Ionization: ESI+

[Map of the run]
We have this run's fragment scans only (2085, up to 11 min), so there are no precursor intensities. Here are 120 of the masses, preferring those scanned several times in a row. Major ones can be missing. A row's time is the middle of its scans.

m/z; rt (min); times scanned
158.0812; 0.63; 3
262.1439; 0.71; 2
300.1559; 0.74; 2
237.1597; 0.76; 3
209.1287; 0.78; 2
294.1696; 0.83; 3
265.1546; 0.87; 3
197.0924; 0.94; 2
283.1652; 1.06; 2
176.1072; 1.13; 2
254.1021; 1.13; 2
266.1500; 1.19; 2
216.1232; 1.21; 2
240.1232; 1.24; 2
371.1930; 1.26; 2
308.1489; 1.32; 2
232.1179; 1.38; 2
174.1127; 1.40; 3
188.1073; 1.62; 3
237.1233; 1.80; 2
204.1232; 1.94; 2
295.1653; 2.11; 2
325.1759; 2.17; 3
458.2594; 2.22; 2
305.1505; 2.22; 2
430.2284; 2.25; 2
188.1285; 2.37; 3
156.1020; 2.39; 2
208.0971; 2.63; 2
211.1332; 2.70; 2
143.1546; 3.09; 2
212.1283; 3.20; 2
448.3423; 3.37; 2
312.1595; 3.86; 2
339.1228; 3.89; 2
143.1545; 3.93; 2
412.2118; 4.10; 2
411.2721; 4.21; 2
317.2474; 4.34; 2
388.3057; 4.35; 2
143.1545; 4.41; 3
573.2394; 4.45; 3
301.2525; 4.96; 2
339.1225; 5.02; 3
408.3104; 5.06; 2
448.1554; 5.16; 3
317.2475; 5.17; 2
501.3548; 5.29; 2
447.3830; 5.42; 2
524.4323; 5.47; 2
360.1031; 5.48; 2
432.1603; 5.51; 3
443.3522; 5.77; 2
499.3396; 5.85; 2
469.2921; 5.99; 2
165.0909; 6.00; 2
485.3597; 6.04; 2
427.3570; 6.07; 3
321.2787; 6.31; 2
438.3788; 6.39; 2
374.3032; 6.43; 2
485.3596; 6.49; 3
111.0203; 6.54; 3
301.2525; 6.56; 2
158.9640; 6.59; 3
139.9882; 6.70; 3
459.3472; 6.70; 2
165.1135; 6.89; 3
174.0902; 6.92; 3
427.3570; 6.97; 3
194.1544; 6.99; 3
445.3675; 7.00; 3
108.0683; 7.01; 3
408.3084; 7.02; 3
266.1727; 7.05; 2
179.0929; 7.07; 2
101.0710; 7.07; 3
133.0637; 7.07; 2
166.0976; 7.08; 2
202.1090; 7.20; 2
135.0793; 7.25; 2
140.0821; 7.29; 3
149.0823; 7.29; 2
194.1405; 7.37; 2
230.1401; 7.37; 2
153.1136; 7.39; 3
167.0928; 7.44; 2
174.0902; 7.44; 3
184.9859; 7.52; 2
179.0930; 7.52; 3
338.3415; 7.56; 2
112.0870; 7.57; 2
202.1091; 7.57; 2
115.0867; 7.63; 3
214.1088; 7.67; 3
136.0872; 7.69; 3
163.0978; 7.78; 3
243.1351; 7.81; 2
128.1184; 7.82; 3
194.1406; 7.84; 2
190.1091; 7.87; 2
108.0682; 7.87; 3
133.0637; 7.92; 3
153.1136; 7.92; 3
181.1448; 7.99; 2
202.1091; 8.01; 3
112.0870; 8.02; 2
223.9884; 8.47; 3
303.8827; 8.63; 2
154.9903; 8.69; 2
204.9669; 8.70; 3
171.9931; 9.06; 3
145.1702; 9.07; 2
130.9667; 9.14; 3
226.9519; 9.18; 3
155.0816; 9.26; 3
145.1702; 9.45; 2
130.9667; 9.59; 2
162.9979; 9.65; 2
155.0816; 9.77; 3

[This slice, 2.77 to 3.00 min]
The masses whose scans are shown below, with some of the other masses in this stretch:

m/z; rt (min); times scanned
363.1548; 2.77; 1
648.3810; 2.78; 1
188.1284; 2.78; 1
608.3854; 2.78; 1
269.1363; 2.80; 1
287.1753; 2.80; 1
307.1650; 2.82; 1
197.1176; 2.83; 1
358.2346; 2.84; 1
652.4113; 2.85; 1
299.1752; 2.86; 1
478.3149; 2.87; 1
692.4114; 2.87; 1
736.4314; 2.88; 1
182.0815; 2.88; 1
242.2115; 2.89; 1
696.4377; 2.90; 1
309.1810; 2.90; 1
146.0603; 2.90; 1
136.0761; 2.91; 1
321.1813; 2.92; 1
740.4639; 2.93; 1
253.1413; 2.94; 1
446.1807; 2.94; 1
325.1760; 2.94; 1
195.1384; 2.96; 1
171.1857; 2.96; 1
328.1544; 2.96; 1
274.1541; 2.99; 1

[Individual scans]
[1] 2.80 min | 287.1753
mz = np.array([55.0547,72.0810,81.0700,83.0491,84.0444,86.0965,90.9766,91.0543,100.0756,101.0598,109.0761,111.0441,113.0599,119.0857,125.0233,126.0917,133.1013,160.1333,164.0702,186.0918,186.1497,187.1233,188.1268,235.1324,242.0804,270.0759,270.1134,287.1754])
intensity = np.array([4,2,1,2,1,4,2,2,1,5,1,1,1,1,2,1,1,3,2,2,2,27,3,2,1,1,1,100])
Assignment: The ion is C17H23N2O2+.
Peak assignments: 55.0547: C4H7+ | 72.0810: C4H10N+ | 81.0700: C6H9+ | 83.0491: C5H7O+ | 84.0444: C4H6NO+ | 86.0965: C5H12N+ | 91.0543: C7H7+ (loss of C10H16N2O2) | 100.0756: C5H10NO+ (loss of C12H13NO) | 101.0598: C5H9O2+ (loss of C12H14N2) | 109.0761: C6H9N2+ (loss of C11H14O2) | 111.0441: C6H7O2+ (loss of C11H16N2) | 113.0599: C6H9O2+ (loss of C11H14N2) | 119.0857: C9H11+ (loss of C8H12N2O2) | 126.0917: C7H12NO+ (loss of C10H11NO) | 133.1013: C10H13+ (loss of C7H10N2O2) | 160.1333: C8H18NO2+ (loss of C9H5N) | 164.0702: C9H10NO2+ (loss of C8H13N) | 186.0918: C12H12NO+ (loss of C5H11NO) | 187.1233: C12H15N2+ (loss of C5H8O2) | 287.1754: C17H23N2O2+ precursor

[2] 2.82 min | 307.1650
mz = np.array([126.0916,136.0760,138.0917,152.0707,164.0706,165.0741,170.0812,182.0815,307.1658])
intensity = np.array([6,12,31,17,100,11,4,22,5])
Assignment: The ion is C16H23N2O4+.
Peak assignments: 126.0916: C7H12NO+ (loss of C9H11NO3) | 136.0760: C8H10NO+ (loss of C8H13NO3) | 138.0917: C8H12NO+ (loss of C8H11NO3) | 152.0707: C8H10NO2+ (loss of C8H13NO2) | 164.0706: C9H10NO2+ (loss of C7H13NO2) | 170.0812: C8H12NO3+ (loss of C8H11NO) | 182.0815: C9H12NO3+ (loss of C7H11NO) | 307.1658: C16H23N2O4+ precursor

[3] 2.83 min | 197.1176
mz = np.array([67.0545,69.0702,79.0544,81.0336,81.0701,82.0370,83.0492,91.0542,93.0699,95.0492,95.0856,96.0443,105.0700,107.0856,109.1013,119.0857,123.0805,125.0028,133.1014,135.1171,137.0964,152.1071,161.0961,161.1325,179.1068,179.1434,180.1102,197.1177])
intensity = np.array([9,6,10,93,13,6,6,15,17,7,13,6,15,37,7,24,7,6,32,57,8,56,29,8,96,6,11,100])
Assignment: The ion is C11H17O3+.
Peak assignments: 67.0545: C5H7+ (loss of C6H10O3) | 69.0702: C5H9+ (loss of C6H8O3) | 79.0544: C6H7+ (loss of C5H10O3) | 81.0336: C5H5O+ (loss of C6H12O2) | 81.0701: C6H9+ (loss of C5H8O3) | 83.0492: C5H7O+ (loss of C6H10O2) | 91.0542: C7H7+ (loss of C4H10O3) | 93.0699: C7H9+ (loss of C4H8O3) | 95.0492: C6H7O+ (loss of C5H10O2) | 95.0856: C7H11+ (loss of C4H6O3) | 105.0700: C8H9+ (loss of C3H8O3) | 107.0856: C8H11+ (loss of C3H6O3) | 109.1013: C8H13+ (loss of C3H4O3) | 119.0857: C9H11+ (loss of C2H6O3) | 123.0805: C8H11O+ (loss of C3H6O2) | 133.1014: C10H13+ (loss of CH2O2 + H2O) | 135.1171: C10H15+ (loss of CH2O3) | 137.0964: C9H13O+ (loss of C2H4O2) | 161.0961: C11H13O+ (loss of 2 H2O) | 179.1068: C11H15O2+ (loss of H2O) | 197.1177: C11H17O3+ precursor
Candidates for C11H16O3 [M+H]+, with the chance of each: Loliolide, CC1(C)CC(O)CC2(C)OC(=O)C=C12 18% | something else 82%

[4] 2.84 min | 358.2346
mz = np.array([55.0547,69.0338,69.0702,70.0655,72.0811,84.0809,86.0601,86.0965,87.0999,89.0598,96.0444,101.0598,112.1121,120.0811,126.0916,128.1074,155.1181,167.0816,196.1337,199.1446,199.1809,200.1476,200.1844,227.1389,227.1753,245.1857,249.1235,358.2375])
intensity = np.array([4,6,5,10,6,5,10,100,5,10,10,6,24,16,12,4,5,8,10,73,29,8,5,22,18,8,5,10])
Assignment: Small ions: 167.0816 C8H11N2O2+, 126.0916 C7H12NO+, 120.0811 C8H10N+, 112.1121 C7H14N+, 101.0598 C5H9O2+, 96.0444 C5H6NO+, 89.0598 C4H9O2+, 86.0965 C5H12N+, 86.0601 C4H8NO+, 84.0809 C5H10N+, 72.0811 C4H10N+, 70.0655 C4H8N+, 69.0338 C4H5O+. Possible markers: 120.0811 (phenylalanine immonium), 86.0965 (leucine or isoleucine immonium). No formula scored well. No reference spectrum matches.

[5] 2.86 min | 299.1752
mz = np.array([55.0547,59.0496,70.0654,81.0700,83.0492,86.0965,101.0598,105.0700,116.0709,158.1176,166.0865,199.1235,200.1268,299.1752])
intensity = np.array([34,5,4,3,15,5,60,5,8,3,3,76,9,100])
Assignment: Ranked ion formulas (unconfirmed): C18H23N2O2+ 0.73. If right, neutral C18H22N2O2, [M+H]+. If C18H23N2O2+: assigned product ions: 199.1235 C13H15N2+, 166.0865 C9H12NO2+, 158.1176 C8H16NO2+, 116.0709 C5H10NO2+, 105.0700 C8H9+, 101.0598 C5H9O2+, 86.0965 C5H12N+, 83.0492 C5H7O+, 81.0700 C6H9+, 70.0654 C4H8N+, 59.0496 C3H7O+, 55.0547 C4H7+. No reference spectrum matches.

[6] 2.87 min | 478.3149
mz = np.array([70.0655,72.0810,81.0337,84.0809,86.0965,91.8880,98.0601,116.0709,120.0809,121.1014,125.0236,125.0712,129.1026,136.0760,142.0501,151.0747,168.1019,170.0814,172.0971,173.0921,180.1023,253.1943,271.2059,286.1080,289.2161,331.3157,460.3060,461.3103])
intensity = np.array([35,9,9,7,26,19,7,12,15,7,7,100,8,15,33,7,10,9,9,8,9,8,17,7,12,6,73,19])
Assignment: Mass differences fit H2O to 460.3060. Small ions: 173.0921 C7H13N2O3+, 172.0971 C8H14NO3+, 170.0814 C8H12NO3+, 142.0501 C6H8NO3+, 136.0760 C8H10NO+, 129.1026 C6H13N2O+, 125.0712 C6H9N2O+, 125.0236 C6H5O3+, 121.1014 C9H13+, 120.0809 C8H10N+, 116.0709 C5H10NO2+, 98.0601 C5H8NO+, 86.0965 C5H12N+, 84.0809 C5H10N+, 81.0337 C5H5O+, 72.0810 C4H10N+, 70.0655 C4H8N+. Possible markers: 86.0965 (leucine or isoleucine immonium), 70.0655 (proline immonium). No formula scored well. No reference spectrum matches.

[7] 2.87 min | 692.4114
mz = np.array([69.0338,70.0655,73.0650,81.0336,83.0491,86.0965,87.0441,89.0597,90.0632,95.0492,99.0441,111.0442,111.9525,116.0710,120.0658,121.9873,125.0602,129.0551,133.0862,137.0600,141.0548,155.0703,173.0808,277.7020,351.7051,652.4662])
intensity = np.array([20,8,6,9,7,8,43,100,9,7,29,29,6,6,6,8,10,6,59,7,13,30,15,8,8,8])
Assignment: Small ions: 155.0703 C8H11O3+, 141.0548 C7H9O3+, 137.0600 C8H9O2+, 133.0862 C6H13O3+, 129.0551 C6H9O3+, 125.0602 C7H9O2+, 120.0658 C4H10NO3+, 116.0710 C5H10NO2+, 111.0442 C6H7O2+, 99.0441 C5H7O2+, 95.0492 C6H7O+, 89.0597 C4H9O2+, 87.0441 C4H7O2+, 86.0965 C5H12N+, 83.0491 C5H7O+, 81.0336 C5H5O+, 73.0650 C4H9O+, 70.0655 C4H8N+, 69.0338 C4H5O+. Possible markers: 133.0862 (polyethylene glycol unit), 89.0597 (polyethylene glycol unit). Ranked ion formulas (unconfirmed): C36H58N3O10+ 0.32. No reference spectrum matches.

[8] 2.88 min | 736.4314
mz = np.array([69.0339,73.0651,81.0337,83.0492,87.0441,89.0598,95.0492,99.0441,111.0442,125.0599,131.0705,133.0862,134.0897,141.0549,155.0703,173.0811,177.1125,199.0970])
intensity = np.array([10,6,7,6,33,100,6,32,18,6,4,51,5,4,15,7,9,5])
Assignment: Ion C32H66NO17+, likely [M+NH4]+ of C32H62O17; structure open.
Peak assignments: 69.0339: C4H5O+ | 73.0651: C4H9O+ | 81.0337: C5H5O+ | 83.0492: C5H7O+ | 87.0441: C4H7O2+ | 89.0598: C4H9O2+ | 95.0492: C6H7O+ | 99.0441: C5H7O2+ | 111.0442: C6H7O2+ | 125.0599: C7H9O2+ | 131.0705: C6H11O3+ | 133.0862: C6H13O3+ | 141.0549: C7H9O3+ | 155.0703: C8H11O3+ | 173.0811: C8H13O4+ | 177.1125: C8H17O4+ | 199.0970: C10H15O4+
Candidates for C32H62O17 [M+NH4]+, with the chance of each: OCCOCCOCCOCCOCCOCCOCCOC1COC2C(OCCOCCOCCOCCOCCOCCO)COC12 (in silico) 12% | something else 88%

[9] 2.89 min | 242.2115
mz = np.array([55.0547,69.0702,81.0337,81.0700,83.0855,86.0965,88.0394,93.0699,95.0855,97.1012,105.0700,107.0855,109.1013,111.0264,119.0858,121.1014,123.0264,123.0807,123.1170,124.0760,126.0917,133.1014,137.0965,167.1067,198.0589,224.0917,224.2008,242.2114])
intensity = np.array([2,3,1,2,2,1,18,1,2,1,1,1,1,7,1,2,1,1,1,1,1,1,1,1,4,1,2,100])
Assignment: Ion C14H28NO2+, likely [M+H]+ of C14H27NO2; structure open.
Peak assignments: 55.0547: C4H7+ (loss of C10H21NO2) | 69.0702: C5H9+ (loss of C9H19NO2) | 81.0337: C5H5O+ | 81.0700: C6H9+ (loss of C8H19NO2) | 83.0855: C6H11+ (loss of C8H17NO2) | 86.0965: C5H12N+ (loss of C9H16O2) | 88.0394: C3H6NO2+ (loss of C11H22) | 93.0699: C7H9+ | 95.0855: C7H11+ (loss of C7H17NO2) | 97.1012: C7H13+ (loss of C7H15NO2) | 105.0700: C8H9+ | 107.0855: C8H11+ | 109.1013: C8H13+ (loss of C6H15NO2) | 119.0858: C9H11+ | 121.1014: C9H13+ | 123.0807: C8H11O+ | 123.1170: C9H15+ (loss of C5H13NO2) | 124.0760: C7H10NO+ | 126.0917: C7H12NO+ (loss of C7H16O) | 133.1014: C10H13+ | 224.2008: C14H26NO+ (loss of H2O) | 242.2114: C14H28NO2+ precursor

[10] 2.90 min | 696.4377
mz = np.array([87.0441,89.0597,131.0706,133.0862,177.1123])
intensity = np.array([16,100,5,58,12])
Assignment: [M+NH4]+ of C30H62O16, probably HO-PEG15-OH, OCCOCCOCCOCCOCCOCCOCCOCCOCCOCCOCCOCCOCCOCCOCCO. Likely class: Organooxygen compounds.
Peak assignments: 87.0441: C4H7O2+ | 89.0597: C4H9O2+ | 131.0706: C6H11O3+ | 133.0862: C6H13O3+ | 177.1123: C8H17O4+
Candidates for C30H62O16 [M+NH4]+, with the chance of each: HO-PEG15-OH, OCCOCCOCCOCCOCCOCCOCCOCCOCCOCCOCCOCCOCCOCCOCCO 89% | something else 11%

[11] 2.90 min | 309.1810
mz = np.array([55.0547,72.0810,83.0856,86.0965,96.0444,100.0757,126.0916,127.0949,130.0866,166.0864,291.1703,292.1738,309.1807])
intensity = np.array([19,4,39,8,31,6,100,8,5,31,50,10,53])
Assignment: The ion is C16H25N2O4+. This scan alone may not settle the call.
Peak assignments: 55.0547: C4H7+ | 72.0810: C4H10N+ | 83.0856: C6H11+ | 86.0965: C5H12N+ | 96.0444: C5H6NO+ | 100.0757: C5H10NO+ | 126.0916: C7H12NO+ (loss of C9H13NO3) | 130.0866: C6H12NO2+ (loss of C10H13NO2) | 166.0864: C9H12NO2+ (loss of C7H13NO2) | 291.1703: C16H23N2O3+ (loss of H2O) | 309.1807: C16H25N2O4+ precursor

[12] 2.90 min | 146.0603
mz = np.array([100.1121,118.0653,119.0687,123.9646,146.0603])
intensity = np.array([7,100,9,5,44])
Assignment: The ion is C9H8NO+. Likely class: Indoles and derivatives. This scan alone may not settle the call.
Peak assignments: 118.0653: C8H8N+ (loss of CO) | 146.0603: C9H8NO+ precursor

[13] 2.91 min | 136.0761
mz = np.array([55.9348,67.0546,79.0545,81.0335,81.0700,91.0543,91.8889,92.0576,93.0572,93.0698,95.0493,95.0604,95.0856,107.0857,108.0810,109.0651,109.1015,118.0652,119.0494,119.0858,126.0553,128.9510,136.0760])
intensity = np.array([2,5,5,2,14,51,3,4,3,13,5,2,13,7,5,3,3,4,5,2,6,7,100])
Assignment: The ion is C8H10NO+.
Peak assignments: 67.0546: C5H7+ (loss of C3H3NO) | 79.0545: C6H7+ (loss of C2H3NO) | 81.0335: C5H5O+ (loss of C3H5N) | 81.0700: C6H9+ (loss of C2HNO) | 91.0543: C7H7+ (loss of CH3NO) | 93.0698: C7H9+ (loss of HNCO) | 95.0493: C6H7O+ (loss of C2H3N) | 108.0810: C7H10N+ (loss of CO) | 109.0651: C7H9O+ (loss of HCN) | 118.0652: C8H8N+ (loss of H2O) | 119.0494: C8H7O+ (loss of NH3) | 136.0760: C8H10NO+ precursor

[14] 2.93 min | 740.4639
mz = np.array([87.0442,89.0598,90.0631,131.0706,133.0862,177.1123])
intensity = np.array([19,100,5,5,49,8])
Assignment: [M+NH4]+ of C32H66O17, probably HO-PEG16-OH, OCCOCCOCCOCCOCCOCCOCCOCCOCCOCCOCCOCCOCCOCCOCCOCCO. Likely class: Organooxygen compounds.
Peak assignments: 87.0442: C4H7O2+ | 89.0598: C4H9O2+ | 131.0706: C6H11O3+ | 133.0862: C6H13O3+ | 177.1123: C8H17O4+
Candidates for C32H66O17 [M+NH4]+, with the chance of each: HO-PEG16-OH, OCCOCCOCCOCCOCCOCCOCCOCCOCCOCCOCCOCCOCCOCCOCCOCCO 84% | something else 16%

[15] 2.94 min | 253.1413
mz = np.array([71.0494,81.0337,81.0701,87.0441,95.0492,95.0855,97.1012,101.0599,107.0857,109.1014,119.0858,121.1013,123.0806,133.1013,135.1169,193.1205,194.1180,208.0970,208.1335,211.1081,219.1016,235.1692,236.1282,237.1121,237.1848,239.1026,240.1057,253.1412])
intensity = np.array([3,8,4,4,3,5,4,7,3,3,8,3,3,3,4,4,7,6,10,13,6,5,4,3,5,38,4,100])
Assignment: Tentative composition C12H22NaO4+. The call may need more than this one scan.

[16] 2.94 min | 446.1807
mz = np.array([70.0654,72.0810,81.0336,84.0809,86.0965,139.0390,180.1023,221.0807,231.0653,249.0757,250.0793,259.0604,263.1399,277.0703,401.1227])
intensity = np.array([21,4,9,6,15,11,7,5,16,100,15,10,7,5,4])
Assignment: The ion is C23H28NO8+.
Peak assignments: 81.0336: C5H5O+ | 139.0390: C7H7O3+ | 180.1023: C10H14NO2+ | 221.0807: C12H13O4+ | 231.0653: C13H11O4+ | 249.0757: C13H13O5+ (loss of C10H15NO3) | 259.0604: C14H11O5+ (loss of C9H17NO3) | 277.0703: C14H13O6+ (loss of C9H15NO2) | 401.1227: C21H21O8+ (loss of C2H7N)

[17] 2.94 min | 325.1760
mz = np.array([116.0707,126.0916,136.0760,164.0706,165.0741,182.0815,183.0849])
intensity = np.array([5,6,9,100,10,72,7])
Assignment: Tentative composition C16H25N2O5+. Another ion of the same compound would help confirm this.
Peak assignments: 116.0707: C5H10NO2+ | 126.0916: C7H12NO+ (loss of C9H13NO4) | 136.0760: C8H10NO+ (loss of C8H15NO4) | 164.0706: C9H10NO2+ (loss of C7H15NO3) | 182.0815: C9H12NO3+ (loss of C7H13NO2)

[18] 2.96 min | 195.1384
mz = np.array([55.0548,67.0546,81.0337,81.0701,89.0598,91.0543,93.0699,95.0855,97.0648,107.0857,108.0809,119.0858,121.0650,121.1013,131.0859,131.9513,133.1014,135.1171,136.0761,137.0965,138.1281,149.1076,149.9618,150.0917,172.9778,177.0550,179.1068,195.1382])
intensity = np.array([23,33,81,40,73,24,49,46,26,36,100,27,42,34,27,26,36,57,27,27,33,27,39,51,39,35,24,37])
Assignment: Ion C12H19O2+, likely [M+H]+ of C12H18O2; structure open.
Peak assignments: 55.0548: C4H7+ (loss of C8H12O2) | 67.0546: C5H7+ (loss of C7H12O2) | 81.0337: C5H5O+ (loss of C7H14O) | 81.0701: C6H9+ (loss of C6H10O2) | 91.0543: C7H7+ (loss of C5H12O2) | 93.0699: C7H9+ (loss of C5H10O2) | 95.0855: C7H11+ (loss of C5H8O2) | 97.0648: C6H9O+ (loss of C6H10O) | 107.0857: C8H11+ (loss of C4H8O2) | 119.0858: C9H11+ (loss of C3H8O2) | 121.0650: C8H9O+ (loss of C4H10O) | 121.1013: C9H13+ (loss of C3H6O2) | 131.0859: C10H11+ | 133.1014: C10H13+ (loss of C2H6O2) | 135.1171: C10H15+ (loss of C2H4O2) | 137.0965: C9H13O+ (loss of C3H6O) | 179.1068: C11H15O2+ (loss of CH4) | 195.1382: C12H19O2+ precursor

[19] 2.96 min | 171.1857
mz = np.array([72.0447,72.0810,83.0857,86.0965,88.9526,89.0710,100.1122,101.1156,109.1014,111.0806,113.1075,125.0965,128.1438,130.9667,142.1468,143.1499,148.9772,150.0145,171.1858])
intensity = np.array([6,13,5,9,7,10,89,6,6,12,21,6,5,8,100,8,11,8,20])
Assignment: Ion C10H23N2+, likely [M+H]+ of C10H22N2; structure open.
Peak assignments: 72.0810: C4H10N+ (loss of C6H13N) | 83.0857: C6H11+ (loss of C4H12N2) | 86.0965: C5H12N+ (loss of C5H11N) | 100.1122: C6H14N+ (loss of C4H9N) | 113.1075: C6H13N2+ (loss of C4H10) | 128.1438: C8H18N+ (loss of C2H5N) | 171.1858: C10H23N2+ precursor
Candidates for C10H22N2 [M+H]+, with the chance of each: N,N,N',N'-tetraethylethene-1,2-diamine, CCN(C=CN(CC)CC)CC 15% | something else 85%

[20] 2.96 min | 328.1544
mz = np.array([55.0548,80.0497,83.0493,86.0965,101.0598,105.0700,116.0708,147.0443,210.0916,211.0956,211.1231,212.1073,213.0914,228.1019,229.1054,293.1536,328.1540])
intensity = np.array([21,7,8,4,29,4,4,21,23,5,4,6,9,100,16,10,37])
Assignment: The ion is C19H22NO4+.
Peak assignments: 55.0548: C4H7+ | 80.0497: C5H6N+ | 83.0493: C5H7O+ | 86.0965: C5H12N+ | 101.0598: C5H9O2+ | 105.0700: C8H9+ | 116.0708: C5H10NO2+ | 147.0443: C9H7O2+ (loss of C10H15NO2) | 210.0916: C14H12NO+ (loss of C5H10O3) | 212.1073: C14H14NO+ (loss of C5H8O3) | 213.0914: C14H13O2+ (loss of C5H9NO2) | 228.1019: C14H14NO2+ (loss of C5H8O2) | 328.1540: C19H22NO4+ precursor

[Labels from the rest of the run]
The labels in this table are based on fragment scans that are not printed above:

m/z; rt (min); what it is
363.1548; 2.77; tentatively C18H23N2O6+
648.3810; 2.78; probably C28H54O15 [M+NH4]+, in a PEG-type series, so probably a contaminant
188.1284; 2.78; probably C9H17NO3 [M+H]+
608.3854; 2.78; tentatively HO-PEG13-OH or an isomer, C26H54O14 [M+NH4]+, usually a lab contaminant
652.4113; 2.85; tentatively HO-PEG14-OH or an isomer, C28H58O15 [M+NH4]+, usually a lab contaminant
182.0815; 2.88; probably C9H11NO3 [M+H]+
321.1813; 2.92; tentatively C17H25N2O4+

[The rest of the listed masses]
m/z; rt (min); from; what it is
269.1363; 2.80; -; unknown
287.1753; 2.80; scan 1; C17H23N2O2+
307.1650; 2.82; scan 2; C16H23N2O4+
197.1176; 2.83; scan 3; C11H17O3+
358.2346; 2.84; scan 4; unknown
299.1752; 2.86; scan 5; unknown
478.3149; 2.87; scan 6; unknown
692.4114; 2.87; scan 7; unknown
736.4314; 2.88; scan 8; probably C32H62O17 [M+NH4]+
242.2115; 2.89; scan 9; probably C14H27NO2 [M+H]+
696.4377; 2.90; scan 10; likely HO-PEG15-OH, C30H62O16 [M+NH4]+, usually a lab contaminant
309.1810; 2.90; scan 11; probably C16H25N2O4+
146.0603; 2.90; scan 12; probably C9H8NO+
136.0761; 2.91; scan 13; C8H10NO+
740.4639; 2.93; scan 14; likely HO-PEG16-OH, C32H66O17 [M+NH4]+, usually a lab contaminant
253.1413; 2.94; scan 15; tentatively C12H22NaO4+
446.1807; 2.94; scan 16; C23H28NO8+
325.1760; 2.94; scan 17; tentatively C16H25N2O5+
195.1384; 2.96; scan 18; probably C12H18O2 [M+H]+
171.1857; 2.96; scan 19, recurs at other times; probably C10H22N2 [M+H]+ (perhaps background, or a peak's tail)
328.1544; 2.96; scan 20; C19H22NO4+
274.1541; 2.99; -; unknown